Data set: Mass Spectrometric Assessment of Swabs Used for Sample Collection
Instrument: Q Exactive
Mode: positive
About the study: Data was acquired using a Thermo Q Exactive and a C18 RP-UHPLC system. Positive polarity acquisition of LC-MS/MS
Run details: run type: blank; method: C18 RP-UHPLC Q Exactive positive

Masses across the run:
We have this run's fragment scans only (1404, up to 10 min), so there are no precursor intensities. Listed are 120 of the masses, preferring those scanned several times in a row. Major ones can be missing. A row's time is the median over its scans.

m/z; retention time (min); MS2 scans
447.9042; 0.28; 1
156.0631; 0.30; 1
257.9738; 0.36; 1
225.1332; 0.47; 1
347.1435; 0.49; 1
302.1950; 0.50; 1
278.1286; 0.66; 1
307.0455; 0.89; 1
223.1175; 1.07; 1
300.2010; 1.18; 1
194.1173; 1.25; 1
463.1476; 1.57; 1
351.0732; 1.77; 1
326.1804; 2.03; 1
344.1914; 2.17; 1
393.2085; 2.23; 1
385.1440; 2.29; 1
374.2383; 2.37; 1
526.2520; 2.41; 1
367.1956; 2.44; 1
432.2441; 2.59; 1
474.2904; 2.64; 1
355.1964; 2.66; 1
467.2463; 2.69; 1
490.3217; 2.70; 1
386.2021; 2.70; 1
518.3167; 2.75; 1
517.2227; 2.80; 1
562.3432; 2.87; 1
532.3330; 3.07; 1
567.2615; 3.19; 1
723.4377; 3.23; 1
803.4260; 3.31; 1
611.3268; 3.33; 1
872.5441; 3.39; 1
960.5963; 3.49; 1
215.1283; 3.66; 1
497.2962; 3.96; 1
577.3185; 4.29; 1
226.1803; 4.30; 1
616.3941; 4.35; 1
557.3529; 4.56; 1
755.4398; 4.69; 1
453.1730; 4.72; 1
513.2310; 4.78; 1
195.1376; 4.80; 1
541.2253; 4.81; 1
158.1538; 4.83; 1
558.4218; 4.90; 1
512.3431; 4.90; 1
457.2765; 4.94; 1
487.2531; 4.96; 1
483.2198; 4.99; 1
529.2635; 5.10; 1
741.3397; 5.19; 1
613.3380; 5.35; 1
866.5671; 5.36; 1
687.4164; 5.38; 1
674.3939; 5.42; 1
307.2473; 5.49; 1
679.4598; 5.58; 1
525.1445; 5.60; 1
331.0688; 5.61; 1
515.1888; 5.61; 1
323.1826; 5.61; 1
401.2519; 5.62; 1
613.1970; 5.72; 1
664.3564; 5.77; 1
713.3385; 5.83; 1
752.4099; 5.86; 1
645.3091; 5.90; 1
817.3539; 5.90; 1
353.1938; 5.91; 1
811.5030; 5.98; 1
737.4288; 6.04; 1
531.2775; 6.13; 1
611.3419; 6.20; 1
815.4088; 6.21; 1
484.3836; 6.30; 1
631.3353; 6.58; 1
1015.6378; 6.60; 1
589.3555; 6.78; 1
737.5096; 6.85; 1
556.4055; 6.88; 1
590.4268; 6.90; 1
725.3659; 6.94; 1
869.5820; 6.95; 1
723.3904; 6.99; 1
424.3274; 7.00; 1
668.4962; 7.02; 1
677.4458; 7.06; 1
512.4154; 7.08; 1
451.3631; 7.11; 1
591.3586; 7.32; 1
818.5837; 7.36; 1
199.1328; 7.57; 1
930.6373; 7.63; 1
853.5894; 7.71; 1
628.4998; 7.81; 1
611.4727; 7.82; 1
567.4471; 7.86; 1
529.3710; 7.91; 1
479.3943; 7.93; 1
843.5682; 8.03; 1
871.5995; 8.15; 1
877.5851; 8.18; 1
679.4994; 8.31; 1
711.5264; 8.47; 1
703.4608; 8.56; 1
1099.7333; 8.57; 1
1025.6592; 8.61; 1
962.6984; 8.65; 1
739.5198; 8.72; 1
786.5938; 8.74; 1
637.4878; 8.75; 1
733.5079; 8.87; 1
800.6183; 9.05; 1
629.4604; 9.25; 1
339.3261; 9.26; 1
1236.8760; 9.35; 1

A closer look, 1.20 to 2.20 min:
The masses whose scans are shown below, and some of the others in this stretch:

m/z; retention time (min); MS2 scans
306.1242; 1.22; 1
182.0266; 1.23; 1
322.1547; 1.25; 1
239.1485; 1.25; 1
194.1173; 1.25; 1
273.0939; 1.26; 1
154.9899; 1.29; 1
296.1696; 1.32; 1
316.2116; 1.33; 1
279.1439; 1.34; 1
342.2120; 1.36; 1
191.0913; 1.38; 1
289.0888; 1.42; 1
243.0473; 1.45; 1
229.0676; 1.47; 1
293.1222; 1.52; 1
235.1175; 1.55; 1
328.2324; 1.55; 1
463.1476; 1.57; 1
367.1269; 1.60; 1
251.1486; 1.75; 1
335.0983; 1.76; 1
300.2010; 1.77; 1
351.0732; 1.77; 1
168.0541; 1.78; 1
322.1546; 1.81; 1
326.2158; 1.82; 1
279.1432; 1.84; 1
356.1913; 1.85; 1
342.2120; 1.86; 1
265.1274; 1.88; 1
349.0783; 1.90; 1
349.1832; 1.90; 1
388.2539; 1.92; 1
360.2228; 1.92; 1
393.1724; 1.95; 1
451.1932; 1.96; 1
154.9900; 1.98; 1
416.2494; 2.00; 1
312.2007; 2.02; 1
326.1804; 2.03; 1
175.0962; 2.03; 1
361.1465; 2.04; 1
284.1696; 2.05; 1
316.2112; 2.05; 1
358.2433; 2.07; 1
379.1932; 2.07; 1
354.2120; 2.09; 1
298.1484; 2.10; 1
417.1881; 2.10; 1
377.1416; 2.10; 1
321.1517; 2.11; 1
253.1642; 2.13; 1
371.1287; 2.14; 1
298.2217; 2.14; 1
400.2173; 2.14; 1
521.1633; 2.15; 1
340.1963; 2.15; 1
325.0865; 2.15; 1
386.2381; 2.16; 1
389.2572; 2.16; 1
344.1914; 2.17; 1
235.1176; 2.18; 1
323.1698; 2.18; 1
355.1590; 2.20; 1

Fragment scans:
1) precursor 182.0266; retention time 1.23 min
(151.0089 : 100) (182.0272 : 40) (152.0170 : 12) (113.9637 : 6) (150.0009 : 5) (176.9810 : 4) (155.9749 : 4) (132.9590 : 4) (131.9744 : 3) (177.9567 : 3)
Ion C8H8NO2S+, likely [M+H]+ of C8H7NO2S; structure open. (p = 0.92).
Peak formulas, by exact mass: 182.0272: precursor | 152.0170: C7H6NOS+ (CH2O lost) | 151.0089: C7H5NOS+• | 150.0009: C7H4NOS+ (CH4O lost) | 113.9637: C3NO2S+ (C5H8 lost)
Candidates for C8H7NO2S [M+H]+, with the chance of each: 2-methoxy-1,2-benzothiazol-3-one, COn1sc2ccccc2c1=O, p=34% | 3-methoxy-1,3-benzothiazol-2-one, COn1c(=O)sc2ccccc21, p=12% | COOc1nc2ccccc2s1 (in silico), p=3% | something else, p=51%

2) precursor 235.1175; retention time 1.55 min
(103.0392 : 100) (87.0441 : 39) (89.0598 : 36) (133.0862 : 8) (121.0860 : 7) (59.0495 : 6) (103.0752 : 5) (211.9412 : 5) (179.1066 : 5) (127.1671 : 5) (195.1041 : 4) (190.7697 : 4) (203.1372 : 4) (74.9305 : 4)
Ion C10H19O6+, likely [M+H]+ of C10H18O6; structure open. (p = 0.70).
Peak formulas, by exact mass: 121.0860: C5H13O3+ | 103.0752: C5H11O2+ | 103.0392: C4H7O3+ | 89.0598: C4H9O2+ | 87.0441: C4H7O2+ | 59.0495: C3H7O+
Candidates, with the chance of each: O=C1COCCOCCOCCOCCO1 as [M+H]+ (in silico), p=12% | O=C(CO)OCCOCCOCCOCCO as [M+H-H2O]+, p=5% | something else, p=83%

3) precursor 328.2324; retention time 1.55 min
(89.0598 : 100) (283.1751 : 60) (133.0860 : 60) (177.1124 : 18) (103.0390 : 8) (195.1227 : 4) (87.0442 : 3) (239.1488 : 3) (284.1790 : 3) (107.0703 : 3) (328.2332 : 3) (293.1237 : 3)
[M+NH4]+ of C14H30O7; best candidate, uncertain: CCOCCOCCOCCOCCOCCOCCO. (p = 0.63). Class: Organooxygen compounds.
Peak formulas, by exact mass: 328.2332: precursor | 283.1751: C12H27O7+ (C2H7N lost) | 195.1227: C8H19O5+ | 103.0390: C4H7O3+ | 89.0598: C4H9O2+
Candidates for C14H30O7 [M+NH4]+, with the chance of each: CCOCCOCCOCCOCCOCCOCCO, p=63% | something else, p=37%

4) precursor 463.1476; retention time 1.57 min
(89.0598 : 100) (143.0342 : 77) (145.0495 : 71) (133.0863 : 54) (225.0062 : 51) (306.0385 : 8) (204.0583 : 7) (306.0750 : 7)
Tentatively O=C(O)CC(C(=O)OCCOCCOCCOCCOCCOCCO)S(=O)(=O)O or a related isomer (C16H30O13S, [M+H]+). (p = 0.52).
Peak formulas, by exact mass: 225.0062: C6H9O7S+ | 145.0495: C6H9O4+ | 143.0342: C6H7O4+ | 89.0598: C4H9O2+
Candidates for C16H30O13S [M+H]+, with the chance of each: O=C(O)CC(C(=O)OCCOCCOCCOCCOCCOCCO)S(=O)(=O)O, p=32% | O=C(CC(C(=O)O)S(=O)(=O)O)OCCOCCOCCOCCOCCOCCO (in silico), p=3% | something else, p=65%

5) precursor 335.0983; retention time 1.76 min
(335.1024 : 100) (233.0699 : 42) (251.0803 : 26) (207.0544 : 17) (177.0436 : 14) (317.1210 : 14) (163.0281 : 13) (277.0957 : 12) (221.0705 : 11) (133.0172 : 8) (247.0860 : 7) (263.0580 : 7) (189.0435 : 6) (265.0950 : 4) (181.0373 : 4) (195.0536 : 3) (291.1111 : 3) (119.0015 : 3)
Reads as metal adduct ion. (p = 0.61)

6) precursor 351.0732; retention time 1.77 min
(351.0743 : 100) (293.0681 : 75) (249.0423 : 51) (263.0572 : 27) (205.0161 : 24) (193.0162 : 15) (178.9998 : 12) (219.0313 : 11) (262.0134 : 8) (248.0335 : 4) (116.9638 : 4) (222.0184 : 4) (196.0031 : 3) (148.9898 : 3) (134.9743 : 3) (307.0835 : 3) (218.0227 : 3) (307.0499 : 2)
Likely iron adduct ion: FeC12H23O8+. (p = 0.72)

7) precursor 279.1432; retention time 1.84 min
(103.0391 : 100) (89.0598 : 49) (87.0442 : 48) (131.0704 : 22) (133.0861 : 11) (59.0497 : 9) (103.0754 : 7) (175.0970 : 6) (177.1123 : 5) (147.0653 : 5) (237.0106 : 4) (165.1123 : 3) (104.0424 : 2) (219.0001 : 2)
Ion C12H23O7+, likely [M+H]+ of C12H22O7; structure open. (p = 0.70).
Peak formulas, by exact mass: 175.0970: C8H15O4+ | 147.0653: C6H11O4+ | 131.0704: C6H11O3+ | 103.0754: C5H11O2+ | 103.0391: C4H7O3+ | 89.0598: C4H9O2+ | 87.0442: C4H7O2+ | 59.0497: C3H7O+
Candidates for C12H22O7 [M+H]+, with the chance of each: 1,4,7,10,13,16-hexaoxacyclooctadecan-2-one, O=C1COCCOCCOCCOCCOCCO1, p=44% | C1=COCCOOCCOCCOCCOCCO1 (in silico), p=3% | something else, p=53%

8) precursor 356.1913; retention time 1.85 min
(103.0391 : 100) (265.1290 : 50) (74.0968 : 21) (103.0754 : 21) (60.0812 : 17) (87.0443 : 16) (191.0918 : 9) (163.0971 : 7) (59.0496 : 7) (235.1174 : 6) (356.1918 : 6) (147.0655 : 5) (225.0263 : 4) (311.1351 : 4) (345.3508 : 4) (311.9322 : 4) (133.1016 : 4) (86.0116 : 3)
Composition C14H30NO9+; not identified further. (p = 0.95). Class: Carboxylic acids and derivatives.
Peak formulas, by exact mass: 356.1918: precursor | 311.1351: C12H23O9+ (C2H7N lost) | 265.1290: C11H21O7+ (C3H9NO2 lost) | 235.1174: C10H19O6+ | 191.0918: C8H15O5+ | 163.0971: C7H15O4+ | 147.0655: C6H11O4+ | 103.0754: C5H11O2+ | 103.0391: C4H7O3+ | 87.0443: C4H7O2+ | 59.0496: C3H7O+

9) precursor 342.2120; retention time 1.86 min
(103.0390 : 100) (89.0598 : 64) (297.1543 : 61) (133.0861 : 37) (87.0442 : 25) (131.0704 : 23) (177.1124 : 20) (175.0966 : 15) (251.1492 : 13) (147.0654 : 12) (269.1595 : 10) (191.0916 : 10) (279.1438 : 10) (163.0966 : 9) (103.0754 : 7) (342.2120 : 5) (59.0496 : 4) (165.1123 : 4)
Tentatively CCOC(=O)COCCOCCOCCOCCOCCO or a related isomer (C14H28O8, [M+NH4]+). (p = 0.51).
Peak formulas, by exact mass: 342.2120: precursor | 297.1543: C12H25O8+ (C2H7N lost) | 279.1438: C12H23O7+ | 269.1595: C11H25O7+ (C3H7NO lost) | 251.1492: C11H23O6+ (C3H9NO2 lost) | 175.0966: C8H15O4+ | 165.1123: C7H17O4+ | 163.0966: C7H15O4+ | 147.0654: C6H11O4+ | 131.0704: C6H11O3+ | 103.0754: C5H11O2+ | 103.0390: C4H7O3+ | 89.0598: C4H9O2+ | 87.0442: C4H7O2+ | 59.0496: C3H7O+
Candidates for C14H28O8 [M+NH4]+, with the chance of each: CCOC(=O)COCCOCCOCCOCCOCCO, p=42% | something else, p=58%

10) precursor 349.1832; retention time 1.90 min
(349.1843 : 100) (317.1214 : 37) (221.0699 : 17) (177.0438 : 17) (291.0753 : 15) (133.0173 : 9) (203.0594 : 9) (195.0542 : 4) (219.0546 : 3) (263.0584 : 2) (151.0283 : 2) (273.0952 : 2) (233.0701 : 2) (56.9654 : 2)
Composition C14H30NaO8+; not identified further. This ion alone may not settle the call.

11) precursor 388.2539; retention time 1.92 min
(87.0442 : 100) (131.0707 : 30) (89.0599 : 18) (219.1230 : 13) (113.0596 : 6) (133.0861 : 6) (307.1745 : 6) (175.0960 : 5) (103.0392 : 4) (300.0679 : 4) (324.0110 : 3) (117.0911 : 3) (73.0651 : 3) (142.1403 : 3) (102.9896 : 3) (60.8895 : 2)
[M+NH4]+ of C16H34O9; best candidate, uncertain: Octaethylene glycol, OCCOCCOCCOCCOCCOCCOCCOCCO. (p = 0.65). Class: Organooxygen compounds.
Peak formulas, by exact mass: 307.1745: C14H27O7+ | 175.0960: C8H15O4+ | 131.0707: C6H11O3+ | 113.0596: C6H9O2+ | 89.0599: C4H9O2+ | 87.0442: C4H7O2+
Candidates for C16H34O9 [M+NH4]+, with the chance of each: Octaethylene glycol, OCCOCCOCCOCCOCCOCCOCCOCCO, p=65% | something else, p=35%

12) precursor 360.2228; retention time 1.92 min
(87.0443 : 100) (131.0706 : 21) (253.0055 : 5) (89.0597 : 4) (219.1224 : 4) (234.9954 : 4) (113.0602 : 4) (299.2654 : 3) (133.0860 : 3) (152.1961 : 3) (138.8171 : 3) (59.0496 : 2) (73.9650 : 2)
Composition C14H34NO9+; not identified further. This ion alone may not settle the call. (p = 0.92).
Peak formulas, by exact mass: 131.0706: C6H11O3+ | 89.0597: C4H9O2+ | 87.0443: C4H7O2+

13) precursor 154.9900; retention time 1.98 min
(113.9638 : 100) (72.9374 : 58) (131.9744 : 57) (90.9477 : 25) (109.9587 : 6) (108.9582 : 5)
Reads as inorganic or metal-containing ion. (p = 0.80)

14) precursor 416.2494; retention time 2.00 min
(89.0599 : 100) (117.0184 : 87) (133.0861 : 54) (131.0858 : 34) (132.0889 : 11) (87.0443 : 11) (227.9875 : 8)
Ion C18H34N5O6+, likely [M+H]+ of C18H33N5O6; structure open. This scan alone may not settle the call. (p = 0.79).
Peak formulas, by exact mass: 131.0858: C10H11+ | 117.0184: C4H5O4+ | 89.0599: C4H9O2+ | 87.0443: C4H7O2+

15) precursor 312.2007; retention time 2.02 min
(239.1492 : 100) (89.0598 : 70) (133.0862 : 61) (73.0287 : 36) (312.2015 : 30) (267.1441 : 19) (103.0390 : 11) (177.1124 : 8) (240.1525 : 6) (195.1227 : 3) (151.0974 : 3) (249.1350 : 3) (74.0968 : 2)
Losses from the precursor: C2H7N to 267.1441. By mass alone: 103.0390 C4H7O3+, 89.0598 C4H9O2+, 73.0287 C3H5O2+. Often a marker: 89.0598 (polyethylene glycol unit); isomers are possible. Candidate ion formulas, none certain: C13H30NO7+, score 0.30. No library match.

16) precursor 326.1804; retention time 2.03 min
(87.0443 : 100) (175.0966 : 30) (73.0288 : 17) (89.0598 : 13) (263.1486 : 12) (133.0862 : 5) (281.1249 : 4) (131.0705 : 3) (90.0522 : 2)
Ion C13H28NO8+, likely [M+NH4]+ of C13H24O8; structure open. (p = 0.98). Class: Carboxylic acids and derivatives.
Peak formulas, by exact mass: 263.1486: C12H23O6+ (CH5NO2 lost) | 175.0966: C8H15O4+ | 89.0598: C4H9O2+ | 87.0443: C4H7O2+ | 73.0288: C3H5O2+
Candidates for C13H24O8 [M+NH4]+, with the chance of each: O=CCOCCOCCOCCOCCOCCOC=O (in silico), p=12% | CC(=O)OCCOCCOCCOCCOCCOC=O (in silico), p=9% | something else, p=79%

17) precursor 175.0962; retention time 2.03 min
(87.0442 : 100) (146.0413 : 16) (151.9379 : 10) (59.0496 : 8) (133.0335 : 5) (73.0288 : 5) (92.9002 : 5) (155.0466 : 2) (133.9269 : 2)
Ion C8H15O4+, likely [M+H]+ of C8H14O4; structure open. This scan alone may not settle the call. (p = 0.87).
Peak formulas, by exact mass: 87.0442: C4H7O2+ (C4H8O2 lost) | 73.0288: C3H5O2+ | 59.0496: C3H7O+
Candidates for C8H14O4 [M+H]+, with the chance of each: Fructone, CCOC(=O)CC1(C)OCCO1, p=22% | 1,4-dioxan-2-yl 2-methylpropanoate, CC(C)C(=O)OC1COCCO1, p=3% | something else, p=75%

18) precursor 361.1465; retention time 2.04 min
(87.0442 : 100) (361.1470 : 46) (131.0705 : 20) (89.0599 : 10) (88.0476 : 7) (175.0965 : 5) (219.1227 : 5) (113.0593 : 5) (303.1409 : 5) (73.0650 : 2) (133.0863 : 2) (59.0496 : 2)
Tentative composition C14H26NaO9+. (p = 0.60).
Peak formulas, by exact mass: 361.1470: precursor | 303.1409: C12H24NaO7+ (C2H2O2 lost) | 219.1227: C10H19O5+ | 175.0965: C8H15O4+ | 131.0705: C6H11O3+ | 113.0593: C6H9O2+ | 89.0599: C4H9O2+ | 87.0442: C4H7O2+
Candidates for C14H26O9 [M+Na]+, with the chance of each: CC(=O)OCCOCCOCCOCCOCCOCC(=O)O, p=48% | something else, p=52%

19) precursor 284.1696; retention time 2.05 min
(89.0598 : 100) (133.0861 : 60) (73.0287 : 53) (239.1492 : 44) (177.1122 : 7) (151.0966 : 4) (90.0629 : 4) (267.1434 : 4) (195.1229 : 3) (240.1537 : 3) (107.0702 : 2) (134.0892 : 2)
Ion C11H26NO7+, likely [M+NH4]+ of C11H22O7; structure open. (p = 0.94). Class: Carboxylic acids and derivatives.
Peak formulas, by exact mass: 239.1492: C10H23O6+ (CH3NO lost) | 151.0966: C6H15O4+ | 89.0598: C4H9O2+ | 73.0287: C3H5O2+
Candidates for C11H22O7 [M+NH4]+, with the chance of each: O=COCCOCCOCCOCCOCCO (in silico), p=21% | something else, p=79%

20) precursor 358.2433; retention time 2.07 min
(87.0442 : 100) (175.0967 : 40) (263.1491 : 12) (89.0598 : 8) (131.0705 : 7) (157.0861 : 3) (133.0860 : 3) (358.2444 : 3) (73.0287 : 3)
By mass alone: 131.0705 C6H11O3+, 89.0598 C4H9O2+, 87.0442 C4H7O2+. No formula scored well. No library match.

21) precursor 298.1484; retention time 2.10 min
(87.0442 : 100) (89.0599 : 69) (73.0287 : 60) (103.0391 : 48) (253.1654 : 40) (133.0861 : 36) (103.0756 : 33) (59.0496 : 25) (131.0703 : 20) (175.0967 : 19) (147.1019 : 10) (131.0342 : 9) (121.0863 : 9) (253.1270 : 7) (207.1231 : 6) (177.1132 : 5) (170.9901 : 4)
Tentative composition C11H24NO8+. (p = 0.53).
Peak formulas, by exact mass: 207.1231: C9H19O5+ (C2H5NO3 lost) | 175.0967: C8H15O4+ | 147.1019: C7H15O3+ | 131.0703: C6H11O3+ | 131.0342: C5H7O4+ | 121.0863: C5H13O3+ | 103.0756: C5H11O2+ | 103.0391: C4H7O3+ | 89.0599: C4H9O2+ | 87.0442: C4H7O2+ | 73.0287: C3H5O2+ | 59.0496: C3H7O+
Candidates for C11H20O8 [M+NH4]+, with the chance of each: O=COCCOCCOCCOCCOCC(=O)O (in silico), p=10% | something else, p=90%

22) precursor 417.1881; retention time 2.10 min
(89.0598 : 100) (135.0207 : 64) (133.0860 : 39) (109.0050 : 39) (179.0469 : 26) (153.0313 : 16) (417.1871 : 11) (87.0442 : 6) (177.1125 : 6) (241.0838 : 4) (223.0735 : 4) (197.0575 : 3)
By mass alone: 89.0598 C4H9O2+, 87.0442 C4H7O2+. Often a marker: 89.0598 (polyethylene glycol unit); isomers are possible. Candidate ion formulas, none certain: C21H30NaO7+, score 0.49. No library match.

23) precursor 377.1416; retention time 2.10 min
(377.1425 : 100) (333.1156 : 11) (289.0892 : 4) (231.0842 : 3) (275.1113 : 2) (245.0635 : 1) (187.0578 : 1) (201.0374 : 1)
Tentative composition C14H26NaO10+. (p = 0.50).
Peak formulas, by exact mass: 377.1425: precursor | 333.1156: C12H22NaO9+ (C2H4O lost) | 289.0892: C10H18NaO8+ (C4H8O2 lost) | 275.1113: C10H20NaO7+ | 245.0635: C8H14NaO7+ | 231.0842: C8H16NaO6+ | 201.0374: C6H10NaO6+ | 187.0578: C6H12NaO5+

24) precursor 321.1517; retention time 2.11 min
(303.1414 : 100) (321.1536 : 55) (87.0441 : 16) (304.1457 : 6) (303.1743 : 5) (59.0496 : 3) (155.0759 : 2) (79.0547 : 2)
Composition C12H26NaO8+; not identified further. This ion alone may not settle the call. (p = 0.92).
Peak formulas, by exact mass: 321.1536: precursor | 303.1414: C12H24NaO7+ (H2O lost) | 87.0441: C4H7O2+

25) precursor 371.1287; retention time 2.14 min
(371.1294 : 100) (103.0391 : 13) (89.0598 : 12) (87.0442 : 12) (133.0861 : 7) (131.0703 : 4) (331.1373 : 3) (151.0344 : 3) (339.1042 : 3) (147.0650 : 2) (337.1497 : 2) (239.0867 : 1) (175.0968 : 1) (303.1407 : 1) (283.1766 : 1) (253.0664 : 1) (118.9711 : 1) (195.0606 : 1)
By mass alone: 131.0703 C6H11O3+, 103.0391 C4H7O3+, 89.0598 C4H9O2+, 87.0442 C4H7O2+. Often a marker: 89.0598 (polyethylene glycol unit); isomers are possible. Candidate ion formulas, none certain: C21H20FO5+, score 0.21. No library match.

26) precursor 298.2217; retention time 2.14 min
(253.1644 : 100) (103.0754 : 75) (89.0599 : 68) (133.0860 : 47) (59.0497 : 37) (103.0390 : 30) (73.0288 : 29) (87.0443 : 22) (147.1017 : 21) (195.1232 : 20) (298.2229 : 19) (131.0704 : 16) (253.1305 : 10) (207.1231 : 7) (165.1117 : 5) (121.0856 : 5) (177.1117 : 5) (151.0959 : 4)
Tentative composition C13H32NO6+. (p = 0.69).
Peak formulas, by exact mass: 298.2229: precursor | 253.1644: C11H25O6+ (C2H7N lost) | 195.1232: C8H19O5+ | 165.1117: C7H17O4+ | 151.0959: C6H15O4+ | 147.1017: C7H15O3+ | 131.0704: C6H11O3+ | 121.0856: C5H13O3+ | 103.0754: C5H11O2+ | 103.0390: C4H7O3+ | 89.0599: C4H9O2+ | 87.0443: C4H7O2+ | 73.0288: C3H5O2+ | 59.0497: C3H7O+
Candidates for C13H28O6 [M+NH4]+, with the chance of each: 1,1-diethoxy-2-[2-[2-(2-methoxyethoxy)ethoxy]ethoxy]ethane, CCOC(COCCOCCOCCOC)OCC, p=12% | something else, p=88%

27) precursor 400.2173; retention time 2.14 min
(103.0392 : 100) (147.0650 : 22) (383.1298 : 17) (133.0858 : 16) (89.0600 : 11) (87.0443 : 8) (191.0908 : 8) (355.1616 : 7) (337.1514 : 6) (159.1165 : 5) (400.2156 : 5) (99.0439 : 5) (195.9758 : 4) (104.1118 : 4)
Ion C16H34NO10+, likely [M+NH4]+ of C16H30O10; structure open. (p = 0.82).
Peak formulas, by exact mass: 400.2156: precursor | 355.1616: C14H27O10+ (C2H7N lost) | 191.0908: C8H15O5+ | 159.1165: C12H15+ | 147.0650: C6H11O4+ | 103.0392: C4H7O3+ | 99.0439: C5H7O2+ | 89.0600: C4H9O2+ | 87.0443: C4H7O2+

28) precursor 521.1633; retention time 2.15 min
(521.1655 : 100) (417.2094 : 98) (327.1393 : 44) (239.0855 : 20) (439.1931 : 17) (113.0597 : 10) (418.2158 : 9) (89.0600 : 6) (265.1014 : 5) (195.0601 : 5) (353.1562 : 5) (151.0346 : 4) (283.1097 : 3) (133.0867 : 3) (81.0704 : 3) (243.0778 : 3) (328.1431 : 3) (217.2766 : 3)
By mass alone: 113.0597 C6H9O2+, 89.0600 C4H9O2+. Candidate ion formulas, none certain: C24H34NaO7S2+, score 0.12. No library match.

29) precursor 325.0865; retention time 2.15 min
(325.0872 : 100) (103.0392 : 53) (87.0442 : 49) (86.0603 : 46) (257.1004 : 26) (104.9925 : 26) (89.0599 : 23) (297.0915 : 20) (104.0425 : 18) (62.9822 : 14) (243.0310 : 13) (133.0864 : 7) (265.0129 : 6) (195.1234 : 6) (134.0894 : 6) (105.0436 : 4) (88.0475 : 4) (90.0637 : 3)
Losses from the precursor: CO to 297.0915. By mass alone: 103.0392 C4H7O3+, 89.0599 C4H9O2+, 87.0442 C4H7O2+, 86.0603 C4H8NO+. Often a marker: 89.0599 (polyethylene glycol unit); isomers are possible. No formula scored well. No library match.

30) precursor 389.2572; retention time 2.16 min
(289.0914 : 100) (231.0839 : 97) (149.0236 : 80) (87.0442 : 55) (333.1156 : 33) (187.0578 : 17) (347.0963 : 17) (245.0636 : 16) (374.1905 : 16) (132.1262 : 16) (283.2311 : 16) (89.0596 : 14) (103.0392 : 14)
By mass alone: 103.0392 C4H7O3+, 89.0596 C4H9O2+, 87.0442 C4H7O2+. No formula scored well. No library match.

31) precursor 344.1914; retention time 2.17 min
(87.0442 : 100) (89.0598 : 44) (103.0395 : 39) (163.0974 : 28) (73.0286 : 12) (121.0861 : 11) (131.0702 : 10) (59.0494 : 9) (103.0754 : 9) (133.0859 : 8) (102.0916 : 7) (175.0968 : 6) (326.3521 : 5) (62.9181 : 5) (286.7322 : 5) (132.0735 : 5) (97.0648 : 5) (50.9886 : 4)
Ion C13H30NO9+, likely [M+NH4]+ of C13H26O9; structure open. (p = 0.81).
Peak formulas, by exact mass: 175.0968: C8H15O4+ | 163.0974: C7H15O4+ | 131.0702: C6H11O3+ | 121.0861: C5H13O3+ | 103.0754: C5H11O2+ | 103.0395: C4H7O3+ | 97.0648: C6H9O+ | 89.0598: C4H9O2+ | 87.0442: C4H7O2+ | 73.0286: C3H5O2+ | 59.0494: C3H7O+

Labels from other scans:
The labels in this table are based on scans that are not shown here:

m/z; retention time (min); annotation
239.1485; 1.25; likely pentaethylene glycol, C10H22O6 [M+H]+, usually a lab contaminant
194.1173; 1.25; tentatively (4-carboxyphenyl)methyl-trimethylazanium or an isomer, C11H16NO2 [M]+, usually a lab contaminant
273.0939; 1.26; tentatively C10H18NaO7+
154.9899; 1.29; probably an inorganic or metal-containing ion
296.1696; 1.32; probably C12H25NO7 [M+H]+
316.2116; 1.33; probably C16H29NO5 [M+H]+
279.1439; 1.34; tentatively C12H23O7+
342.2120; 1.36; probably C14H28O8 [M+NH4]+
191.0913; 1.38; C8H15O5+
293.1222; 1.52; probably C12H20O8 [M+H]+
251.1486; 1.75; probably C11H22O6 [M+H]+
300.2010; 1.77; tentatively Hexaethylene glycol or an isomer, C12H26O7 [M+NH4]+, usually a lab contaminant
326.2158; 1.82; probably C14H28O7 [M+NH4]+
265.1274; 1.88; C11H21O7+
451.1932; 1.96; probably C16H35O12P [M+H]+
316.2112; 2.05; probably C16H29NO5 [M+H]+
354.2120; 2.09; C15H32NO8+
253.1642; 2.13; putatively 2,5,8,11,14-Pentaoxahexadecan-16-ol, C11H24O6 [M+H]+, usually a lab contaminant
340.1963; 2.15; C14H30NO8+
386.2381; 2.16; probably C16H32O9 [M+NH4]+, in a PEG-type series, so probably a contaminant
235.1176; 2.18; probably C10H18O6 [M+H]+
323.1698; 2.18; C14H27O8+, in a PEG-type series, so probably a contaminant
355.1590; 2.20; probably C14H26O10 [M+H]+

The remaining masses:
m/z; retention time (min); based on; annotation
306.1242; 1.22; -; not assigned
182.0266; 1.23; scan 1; probably C8H7NO2S [M+H]+
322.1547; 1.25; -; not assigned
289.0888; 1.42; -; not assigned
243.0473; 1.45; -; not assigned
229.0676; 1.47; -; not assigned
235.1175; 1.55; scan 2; probably C10H18O6 [M+H]+
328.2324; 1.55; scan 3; tentatively CCOCCOCCOCCOCCOCCOCCO, C14H30O7 [M+NH4]+, usually a lab contaminant
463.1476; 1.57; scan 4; tentatively O=C(O)CC(C(=O)OCCOCCOCCOCCOCCOCCO)S(=O)(=O)O or an isomer, C16H30O13S [M+H]+, usually a lab contaminant
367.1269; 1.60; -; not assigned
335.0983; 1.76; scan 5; probably a metal adduct ion
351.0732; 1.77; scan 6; probably an iron adduct ion
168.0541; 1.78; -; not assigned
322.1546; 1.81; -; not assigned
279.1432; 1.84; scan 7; probably C12H22O7 [M+H]+
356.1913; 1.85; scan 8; C14H30NO9+
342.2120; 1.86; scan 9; tentatively CCOC(=O)COCCOCCOCCOCCOCCO or an isomer, C14H28O8 [M+NH4]+, usually a lab contaminant
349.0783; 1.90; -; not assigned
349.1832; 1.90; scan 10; probably C14H30NaO8+
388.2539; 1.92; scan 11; tentatively Octaethylene glycol, C16H34O9 [M+NH4]+, usually a lab contaminant
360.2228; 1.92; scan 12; probably C14H34NO9+
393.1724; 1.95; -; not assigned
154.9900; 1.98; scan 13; probably an inorganic or metal-containing ion
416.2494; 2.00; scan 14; probably C18H33N5O6 [M+H]+
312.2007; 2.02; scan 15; not assigned
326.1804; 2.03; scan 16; probably C13H24O8 [M+NH4]+
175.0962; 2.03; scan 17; probably C8H14O4 [M+H]+
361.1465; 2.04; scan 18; tentatively C14H26NaO9+
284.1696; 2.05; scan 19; probably C11H22O7 [M+NH4]+
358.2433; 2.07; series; probably a PEG-type polymer or detergent, one of a series with steps of C2H4O
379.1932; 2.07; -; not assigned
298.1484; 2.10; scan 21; tentatively C11H24NO8+
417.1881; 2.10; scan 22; not assigned
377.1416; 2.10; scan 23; tentatively C14H26NaO10+
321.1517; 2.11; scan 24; probably C12H26NaO8+
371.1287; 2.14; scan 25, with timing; probably [M+2Na-H]+ of the molecule that gives 344.1914 (C13H26O9)
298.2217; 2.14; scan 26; tentatively C13H32NO6+
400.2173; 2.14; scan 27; probably C16H30O10 [M+NH4]+
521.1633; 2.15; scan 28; not assigned
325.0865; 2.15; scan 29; not assigned
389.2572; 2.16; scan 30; not assigned
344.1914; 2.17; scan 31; probably C13H26O9 [M+NH4]+

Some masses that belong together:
- At 2.17 min, 2 masses probably come from one molecule, C13H26O9: 344.1914 [M+NH4]+ and 371.1287 [M+2Na-H]+.